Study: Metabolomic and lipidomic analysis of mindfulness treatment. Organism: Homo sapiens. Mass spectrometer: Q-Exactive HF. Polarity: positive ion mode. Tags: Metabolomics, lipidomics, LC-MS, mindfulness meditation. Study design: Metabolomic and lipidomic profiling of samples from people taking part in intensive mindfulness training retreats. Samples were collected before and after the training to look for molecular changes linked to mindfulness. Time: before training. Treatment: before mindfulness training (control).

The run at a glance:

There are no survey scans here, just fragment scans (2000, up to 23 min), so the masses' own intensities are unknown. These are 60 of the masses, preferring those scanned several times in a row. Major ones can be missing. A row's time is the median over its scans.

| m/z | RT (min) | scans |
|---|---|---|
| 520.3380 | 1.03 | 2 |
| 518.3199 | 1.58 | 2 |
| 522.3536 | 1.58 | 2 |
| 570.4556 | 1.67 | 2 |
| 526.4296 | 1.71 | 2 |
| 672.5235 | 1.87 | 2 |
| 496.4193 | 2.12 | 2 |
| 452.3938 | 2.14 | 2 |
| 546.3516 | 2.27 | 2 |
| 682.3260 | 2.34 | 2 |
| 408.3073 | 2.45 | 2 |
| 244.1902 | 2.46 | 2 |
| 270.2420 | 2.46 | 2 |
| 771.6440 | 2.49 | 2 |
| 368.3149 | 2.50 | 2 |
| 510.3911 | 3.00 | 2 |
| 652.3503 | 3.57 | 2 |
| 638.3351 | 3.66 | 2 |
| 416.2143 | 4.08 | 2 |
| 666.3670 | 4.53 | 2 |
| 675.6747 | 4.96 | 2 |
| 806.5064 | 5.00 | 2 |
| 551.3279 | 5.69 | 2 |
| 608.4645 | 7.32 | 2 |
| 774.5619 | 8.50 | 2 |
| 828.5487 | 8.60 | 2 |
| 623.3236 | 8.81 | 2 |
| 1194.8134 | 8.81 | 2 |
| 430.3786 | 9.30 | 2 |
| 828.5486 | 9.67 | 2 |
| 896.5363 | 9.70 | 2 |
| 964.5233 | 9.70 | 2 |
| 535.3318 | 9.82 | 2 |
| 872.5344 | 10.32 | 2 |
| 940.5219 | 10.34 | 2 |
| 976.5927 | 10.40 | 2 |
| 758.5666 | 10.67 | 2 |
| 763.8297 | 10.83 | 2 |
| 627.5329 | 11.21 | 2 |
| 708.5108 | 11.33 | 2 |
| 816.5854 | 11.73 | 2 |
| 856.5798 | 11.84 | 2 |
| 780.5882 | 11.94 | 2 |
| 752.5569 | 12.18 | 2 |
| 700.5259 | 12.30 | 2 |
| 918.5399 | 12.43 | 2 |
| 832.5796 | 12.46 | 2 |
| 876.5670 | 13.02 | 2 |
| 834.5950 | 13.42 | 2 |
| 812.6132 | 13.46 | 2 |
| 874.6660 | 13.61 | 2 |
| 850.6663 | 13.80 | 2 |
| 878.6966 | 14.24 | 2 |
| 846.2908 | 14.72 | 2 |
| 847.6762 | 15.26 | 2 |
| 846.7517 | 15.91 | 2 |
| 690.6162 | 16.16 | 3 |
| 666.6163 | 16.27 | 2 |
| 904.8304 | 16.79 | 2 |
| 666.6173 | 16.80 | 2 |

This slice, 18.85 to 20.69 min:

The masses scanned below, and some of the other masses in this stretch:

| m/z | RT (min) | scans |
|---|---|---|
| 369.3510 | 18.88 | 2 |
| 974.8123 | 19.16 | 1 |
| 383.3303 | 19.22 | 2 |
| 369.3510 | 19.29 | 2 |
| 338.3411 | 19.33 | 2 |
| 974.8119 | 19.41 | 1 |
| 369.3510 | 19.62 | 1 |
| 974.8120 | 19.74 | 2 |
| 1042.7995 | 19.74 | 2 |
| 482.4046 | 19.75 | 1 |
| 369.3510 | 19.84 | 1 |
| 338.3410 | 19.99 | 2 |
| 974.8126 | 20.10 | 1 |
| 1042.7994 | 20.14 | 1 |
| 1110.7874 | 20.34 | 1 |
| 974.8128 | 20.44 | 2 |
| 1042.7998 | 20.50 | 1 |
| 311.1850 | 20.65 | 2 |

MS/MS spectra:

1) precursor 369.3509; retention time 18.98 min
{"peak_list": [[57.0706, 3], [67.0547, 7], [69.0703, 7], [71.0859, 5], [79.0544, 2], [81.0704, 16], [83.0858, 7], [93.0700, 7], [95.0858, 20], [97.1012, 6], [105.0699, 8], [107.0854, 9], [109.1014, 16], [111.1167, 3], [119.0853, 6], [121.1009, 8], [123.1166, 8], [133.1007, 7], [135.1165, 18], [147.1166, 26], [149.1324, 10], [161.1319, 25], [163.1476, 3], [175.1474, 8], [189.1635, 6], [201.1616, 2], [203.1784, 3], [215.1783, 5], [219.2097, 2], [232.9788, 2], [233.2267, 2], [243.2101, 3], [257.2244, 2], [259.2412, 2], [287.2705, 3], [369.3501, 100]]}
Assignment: Composition C27H45+; not identified further. Likely class: Steroids and steroid derivatives.
Ranked candidates:
- Cholestan-3-One, CC(C)CCCC(C)C1CCC2C3CCC4CC(=O)CCC4(C)C3CCC12C as [M+H-H2O]+ 0.18
- 5-beta-cholestan-3-beta,6-beta-diol, CC(C)CCCC(C)C1CCC2C3CC(O)C4CC(O)CCC4(C)C3CCC12C as [M+H-2H2O]+ 0.07
- 5beta-cholestane-3alpha,7alpha-diol, CC(C)CCCC(C)C1CCC2C3C(O)CC4CC(O)CCC4(C)C3CCC12C as [M+H-2H2O]+ 0.06
- 5alpha-Hydroxycholesterol, CC(C)CCCC(C)C1CCC2C3CCC4(O)CC(O)CCC4(C)C3CCC12C as [M+H-2H2O]+ 0.06
- CC(C)CCCC(C)C1CCC2C3CCC4CC(O)CC(O)C4(C)C3CCC12C as [M+H-2H2O]+ 0.05
- none of these 0.58
Annotated peaks:
- 57.0706: C4H9+
- 67.0547: C5H7+
- 69.0703: C5H9+
- 71.0859: C5H11+
- 79.0544: C6H7+
- 81.0704: C6H9+
- 83.0858: C6H11+
- 93.0700: C7H9+
- 95.0858: C7H11+
- 97.1012: C7H13+
- 105.0699: C8H9+
- 107.0854: C8H11+
- 109.1014: C8H13+
- 111.1167: C8H15+
- 119.0853: C9H11+
- 121.1009: C9H13+
- 123.1166: C9H15+
- 133.1007: C10H13+
- 135.1165: C10H15+
- 147.1166: C11H15+
- 149.1324: C11H17+
- 161.1319: C12H17+
- 163.1476: C12H19+
- 175.1474: C13H19+
- 189.1635: C14H21+
- 233.2267: C17H29+
- 243.2101: C18H27+
- 259.2412: C19H31+
- 369.3501: C27H45+ precursor

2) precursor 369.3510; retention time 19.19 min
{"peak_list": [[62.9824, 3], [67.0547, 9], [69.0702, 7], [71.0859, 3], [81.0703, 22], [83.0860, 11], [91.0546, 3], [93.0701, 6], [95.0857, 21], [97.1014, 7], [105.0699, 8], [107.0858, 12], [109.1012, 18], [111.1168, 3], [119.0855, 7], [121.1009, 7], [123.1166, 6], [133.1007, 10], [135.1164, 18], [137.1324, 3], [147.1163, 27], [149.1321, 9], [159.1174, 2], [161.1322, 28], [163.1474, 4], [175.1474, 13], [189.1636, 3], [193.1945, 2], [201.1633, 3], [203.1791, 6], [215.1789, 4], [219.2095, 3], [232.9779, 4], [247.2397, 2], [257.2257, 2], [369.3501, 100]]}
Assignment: Composition C27H45+; not identified further. Likely class: Steroids and steroid derivatives.
Annotated peaks:
- 67.0547: C5H7+
- 69.0702: C5H9+
- 71.0859: C5H11+
- 81.0703: C6H9+
- 83.0860: C6H11+
- 91.0546: C7H7+
- 93.0701: C7H9+
- 95.0857: C7H11+
- 97.1014: C7H13+
- 105.0699: C8H9+
- 107.0858: C8H11+
- 109.1012: C8H13+
- 111.1168: C8H15+
- 119.0855: C9H11+
- 121.1009: C9H13+
- 123.1166: C9H15+
- 133.1007: C10H13+
- 135.1164: C10H15+
- 137.1324: C10H17+
- 147.1163: C11H15+
- 149.1321: C11H17+
- 159.1174: C12H15+
- 161.1322: C12H17+
- 163.1474: C12H19+
- 189.1636: C14H21+
- 193.1945: C14H25+
- 201.1633: C15H21+
- 203.1791: C15H23+
- 215.1789: C16H23+
- 257.2257: C19H29+
- 369.3501: C27H45+ precursor

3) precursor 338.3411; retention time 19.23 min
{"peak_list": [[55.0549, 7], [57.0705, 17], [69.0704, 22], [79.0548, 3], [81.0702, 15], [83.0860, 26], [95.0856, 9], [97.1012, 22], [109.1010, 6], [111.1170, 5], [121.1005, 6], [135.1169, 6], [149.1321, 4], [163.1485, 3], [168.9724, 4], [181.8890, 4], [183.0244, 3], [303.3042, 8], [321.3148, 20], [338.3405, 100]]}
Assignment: Level 3: C22H43NO | [M+H]+ | FA 22:1 amide or isomer. (fatty acid amide).
Annotated peaks:
- 55.0549: C4H7+
- 57.0705: C4H9+
- 69.0704: C5H9+
- 81.0702: C6H9+
- 83.0860: C6H11+
- 95.0856: C7H11+
- 97.1012: C7H13+
- 109.1010: C8H13+
- 111.1170: C8H15+
- 121.1005: C9H13+
- 135.1169: C10H15+
- 149.1321: C11H17+
- 303.3042: C22H39+
- 321.3148: C22H41O+
- 338.3405: C22H44NO+ precursor

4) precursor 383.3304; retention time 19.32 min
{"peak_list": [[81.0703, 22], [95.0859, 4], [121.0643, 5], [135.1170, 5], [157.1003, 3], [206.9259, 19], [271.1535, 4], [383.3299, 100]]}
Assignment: Composition C27H43O+; not identified further.
Ranked candidates for C27H42O [M+H]+:
- 3,5-cholestadien-7-one, CC(C)CCCC(C)C1CCC2C3C(=O)C=C4C=CCCC4(C)C3CCC12C 0.22
- CC(C)CCCC(C)C1CCC2C3C(C=O)=C4C=CCCC4(C)C3CCC12C 0.09
- CC(C)CCCC(C)C1CCC2C3CCC4=CC=CC(=O)C4(C)C3CCC12C 0.06
- CC(C)CCCC(C)C1CCC2C3CC(=O)C4=CC=CCC4(C)C3CCC12C 0.05
- CC(C)CCCC(C)C1CCC2C3CC=C4C(=O)C=CCC4(C)C3CCC12C 0.05
- none of these 0.53
Annotated peaks:
- 81.0703: C6H9+
- 95.0859: C7H11+
- 121.0643: C8H9O+
- 135.1170: C10H15+
- 383.3299: C27H43O+ precursor

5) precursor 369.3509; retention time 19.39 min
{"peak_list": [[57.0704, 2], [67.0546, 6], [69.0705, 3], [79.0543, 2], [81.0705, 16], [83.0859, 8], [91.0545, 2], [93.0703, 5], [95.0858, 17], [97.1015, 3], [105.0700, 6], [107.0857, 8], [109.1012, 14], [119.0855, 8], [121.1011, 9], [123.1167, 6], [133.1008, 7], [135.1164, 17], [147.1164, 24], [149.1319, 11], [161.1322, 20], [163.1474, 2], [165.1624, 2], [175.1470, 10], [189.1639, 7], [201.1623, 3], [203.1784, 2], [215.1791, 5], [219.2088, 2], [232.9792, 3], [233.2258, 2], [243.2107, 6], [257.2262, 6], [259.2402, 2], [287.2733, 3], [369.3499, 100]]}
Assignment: Composition C27H45+; not identified further. Likely class: Steroids and steroid derivatives.
Annotated peaks:
- 57.0704: C4H9+
- 67.0546: C5H7+
- 69.0705: C5H9+
- 79.0543: C6H7+
- 81.0705: C6H9+
- 83.0859: C6H11+
- 91.0545: C7H7+
- 93.0703: C7H9+
- 95.0858: C7H11+
- 97.1015: C7H13+
- 105.0700: C8H9+
- 107.0857: C8H11+
- 109.1012: C8H13+
- 119.0855: C9H11+
- 121.1011: C9H13+
- 123.1167: C9H15+
- 133.1008: C10H13+
- 135.1164: C10H15+
- 147.1164: C11H15+
- 149.1319: C11H17+
- 161.1322: C12H17+
- 163.1474: C12H19+
- 189.1639: C14H21+
- 215.1791: C16H23+
- 233.2258: C17H29+
- 243.2107: C18H27+
- 257.2262: C19H29+
- 287.2733: C21H35+
- 369.3499: C27H45+ precursor

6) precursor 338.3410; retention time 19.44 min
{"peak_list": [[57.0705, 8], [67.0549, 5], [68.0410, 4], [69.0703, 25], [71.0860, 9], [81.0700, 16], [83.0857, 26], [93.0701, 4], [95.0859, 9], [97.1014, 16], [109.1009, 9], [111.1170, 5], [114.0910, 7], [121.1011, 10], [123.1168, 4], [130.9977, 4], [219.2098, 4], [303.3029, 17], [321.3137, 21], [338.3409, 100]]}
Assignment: [M+H]+ of FA 22:1 amide, C22H43NO.
Annotated peaks:
- 57.0705: C4H9+
- 67.0549: C5H7+
- 69.0703: C5H9+
- 71.0860: C5H11+
- 81.0700: C6H9+
- 83.0857: C6H11+
- 93.0701: C7H9+
- 95.0859: C7H11+
- 97.1014: C7H13+
- 109.1009: C8H13+
- 111.1170: C8H15+
- 114.0910: C6H12NO+
- 121.1011: C9H13+
- 123.1168: C9H15+
- 338.3409: C22H44NO+ precursor

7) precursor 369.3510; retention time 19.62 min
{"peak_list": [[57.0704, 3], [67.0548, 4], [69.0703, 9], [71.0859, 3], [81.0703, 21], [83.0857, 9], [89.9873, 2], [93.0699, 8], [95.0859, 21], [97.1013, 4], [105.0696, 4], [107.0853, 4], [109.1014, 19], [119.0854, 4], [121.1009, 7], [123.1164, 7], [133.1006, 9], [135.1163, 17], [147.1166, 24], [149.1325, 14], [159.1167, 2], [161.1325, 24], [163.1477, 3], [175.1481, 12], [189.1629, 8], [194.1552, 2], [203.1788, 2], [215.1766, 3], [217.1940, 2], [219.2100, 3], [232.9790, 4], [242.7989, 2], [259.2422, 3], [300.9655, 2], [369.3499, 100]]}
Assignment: Composition C27H45+; not identified further. Likely class: Steroids and steroid derivatives.
Annotated peaks:
- 57.0704: C4H9+
- 67.0548: C5H7+
- 69.0703: C5H9+
- 71.0859: C5H11+
- 81.0703: C6H9+
- 83.0857: C6H11+
- 93.0699: C7H9+
- 95.0859: C7H11+
- 97.1013: C7H13+
- 105.0696: C8H9+
- 107.0853: C8H11+
- 109.1014: C8H13+
- 119.0854: C9H11+
- 121.1009: C9H13+
- 123.1164: C9H15+
- 133.1006: C10H13+
- 135.1163: C10H15+
- 147.1166: C11H15+
- 149.1325: C11H17+
- 159.1167: C12H15+
- 161.1325: C12H17+
- 163.1477: C12H19+
- 175.1481: C13H19+
- 203.1788: C15H23+
- 219.2100: C16H27+
- 259.2422: C19H31+
- 369.3499: C27H45+ precursor

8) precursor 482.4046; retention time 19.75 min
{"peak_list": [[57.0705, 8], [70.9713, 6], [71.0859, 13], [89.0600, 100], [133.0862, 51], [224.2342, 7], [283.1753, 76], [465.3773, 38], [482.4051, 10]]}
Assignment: C25H56NO7+; most likely C25H52O7 as [M+NH4]+. No structure assigned. Likely class: Organooxygen compounds.
Ranked candidates for C25H52O7 [M+NH4]+:
- CCCCCCCCCCCCCOCCOCCOCCOCCOCCOCCO 0.28
- CCCCCCCCCCCC(C)OCCOCCOCCOCCOCCOCCO (in silico) 0.06
- none of these 0.66
Annotated peaks:
- 57.0705: C4H9+
- 71.0859: C5H11+
- 283.1753: C12H27O7+
- 465.3773: C25H53O7+
- 482.4051: C25H56NO7+ precursor

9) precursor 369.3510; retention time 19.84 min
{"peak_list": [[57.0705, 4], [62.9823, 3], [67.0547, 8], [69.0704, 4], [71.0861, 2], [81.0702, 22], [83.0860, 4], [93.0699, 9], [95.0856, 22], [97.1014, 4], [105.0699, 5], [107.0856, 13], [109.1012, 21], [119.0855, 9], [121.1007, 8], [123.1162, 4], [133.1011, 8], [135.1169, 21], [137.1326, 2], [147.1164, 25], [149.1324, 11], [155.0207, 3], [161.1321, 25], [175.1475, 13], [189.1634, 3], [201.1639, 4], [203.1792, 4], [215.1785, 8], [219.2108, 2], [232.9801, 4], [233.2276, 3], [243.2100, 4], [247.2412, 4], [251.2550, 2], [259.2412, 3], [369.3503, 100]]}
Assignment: Composition C27H45+; not identified further. Likely class: Steroids and steroid derivatives.
Annotated peaks:
- 57.0705: C4H9+
- 67.0547: C5H7+
- 69.0704: C5H9+
- 71.0861: C5H11+
- 81.0702: C6H9+
- 83.0860: C6H11+
- 93.0699: C7H9+
- 95.0856: C7H11+
- 97.1014: C7H13+
- 105.0699: C8H9+
- 107.0856: C8H11+
- 109.1012: C8H13+
- 119.0855: C9H11+
- 121.1007: C9H13+
- 123.1162: C9H15+
- 133.1011: C10H13+
- 135.1169: C10H15+
- 137.1326: C10H17+
- 147.1164: C11H15+
- 149.1324: C11H17+
- 161.1321: C12H17+
- 175.1475: C13H19+
- 189.1634: C14H21+
- 201.1639: C15H21+
- 203.1792: C15H23+
- 219.2108: C16H27+
- 233.2276: C17H29+
- 243.2100: C18H27+
- 247.2412: C18H31+
- 259.2412: C19H31+
- 369.3503: C27H45+ precursor

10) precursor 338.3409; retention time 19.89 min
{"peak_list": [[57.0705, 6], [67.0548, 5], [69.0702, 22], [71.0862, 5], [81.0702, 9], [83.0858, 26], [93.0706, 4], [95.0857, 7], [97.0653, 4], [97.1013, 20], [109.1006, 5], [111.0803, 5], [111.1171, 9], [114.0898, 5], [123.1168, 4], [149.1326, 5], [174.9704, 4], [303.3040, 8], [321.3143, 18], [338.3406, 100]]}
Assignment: Tentative: FA 22:1 amide (C22H43NO, [M+H]+). Compound class: fatty acid amide.
Annotated peaks:
- 57.0705: C4H9+
- 69.0702: C5H9+
- 71.0862: C5H11+
- 81.0702: C6H9+
- 83.0858: C6H11+
- 93.0706: C7H9+
- 95.0857: C7H11+
- 97.1013: C7H13+
- 109.1006: C8H13+
- 111.1171: C8H15+
- 149.1326: C11H17+
- 303.3040: C22H39+
- 321.3143: C22H41O+
- 338.3406: C22H44NO+ precursor

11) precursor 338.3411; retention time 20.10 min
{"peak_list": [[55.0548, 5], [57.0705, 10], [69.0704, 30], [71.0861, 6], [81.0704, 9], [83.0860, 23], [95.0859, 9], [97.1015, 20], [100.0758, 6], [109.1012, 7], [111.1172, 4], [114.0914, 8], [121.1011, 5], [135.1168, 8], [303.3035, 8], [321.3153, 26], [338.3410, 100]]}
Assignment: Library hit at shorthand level: FA 22:1 amide | C22H43NO | [M+H]+. Double-bond position and branching are not determined. Class: fatty acid amide.
Annotated peaks:
- 55.0548: C4H7+
- 57.0705: C4H9+
- 69.0704: C5H9+
- 71.0861: C5H11+
- 81.0704: C6H9+
- 83.0860: C6H11+
- 95.0859: C7H11+
- 97.1015: C7H13+
- 100.0758: C5H10NO+
- 109.1012: C8H13+
- 111.1172: C8H15+
- 114.0914: C6H12NO+
- 121.1011: C9H13+
- 135.1168: C10H15+
- 321.3153: C22H41O+
- 338.3410: C22H44NO+ precursor

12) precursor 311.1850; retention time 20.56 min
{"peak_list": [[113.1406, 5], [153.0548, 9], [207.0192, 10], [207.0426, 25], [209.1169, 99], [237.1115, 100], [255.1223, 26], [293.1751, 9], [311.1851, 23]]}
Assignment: C17H27O5+; most likely C17H26O5 as [M+H]+. No structure assigned.
Annotated peaks:
- 153.0548: C8H9O3+
- 209.1169: C12H17O3+
- 237.1115: C13H17O4+
- 255.1223: C13H19O5+
- 293.1751: C17H25O4+
- 311.1851: C17H27O5+ precursor

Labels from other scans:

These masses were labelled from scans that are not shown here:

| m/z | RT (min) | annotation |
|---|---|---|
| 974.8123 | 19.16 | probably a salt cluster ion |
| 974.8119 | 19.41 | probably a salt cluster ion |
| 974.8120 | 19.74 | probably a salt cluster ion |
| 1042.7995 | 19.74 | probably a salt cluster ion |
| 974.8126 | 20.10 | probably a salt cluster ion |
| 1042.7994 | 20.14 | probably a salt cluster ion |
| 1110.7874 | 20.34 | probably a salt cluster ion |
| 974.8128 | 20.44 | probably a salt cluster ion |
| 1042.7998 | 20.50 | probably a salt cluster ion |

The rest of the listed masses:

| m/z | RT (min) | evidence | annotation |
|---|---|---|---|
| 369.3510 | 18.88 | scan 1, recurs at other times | C27H45+ (perhaps background, or a peak's tail) |
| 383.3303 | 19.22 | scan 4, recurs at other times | C27H43O+ (perhaps background, or a peak's tail) |
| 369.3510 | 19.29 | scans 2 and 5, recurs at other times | C27H45+ (perhaps background, or a peak's tail) |
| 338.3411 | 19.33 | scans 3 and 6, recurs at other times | FA 22:1 amide, C22H43NO [M+H]+, usually a lab contaminant (perhaps background, or a peak's tail) |
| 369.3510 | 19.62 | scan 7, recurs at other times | C27H45+ (perhaps background, or a peak's tail) |
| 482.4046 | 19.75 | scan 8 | probably C25H52O7 [M+NH4]+ |
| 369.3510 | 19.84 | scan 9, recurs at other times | C27H45+ (perhaps background, or a peak's tail) |
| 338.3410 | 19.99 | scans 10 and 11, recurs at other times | putatively FA 22:1 amide, C22H43NO [M+H]+, usually a lab contaminant (perhaps background, or a peak's tail) |
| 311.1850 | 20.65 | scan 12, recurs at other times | probably C17H26O5 [M+H]+ (perhaps background, or a peak's tail) |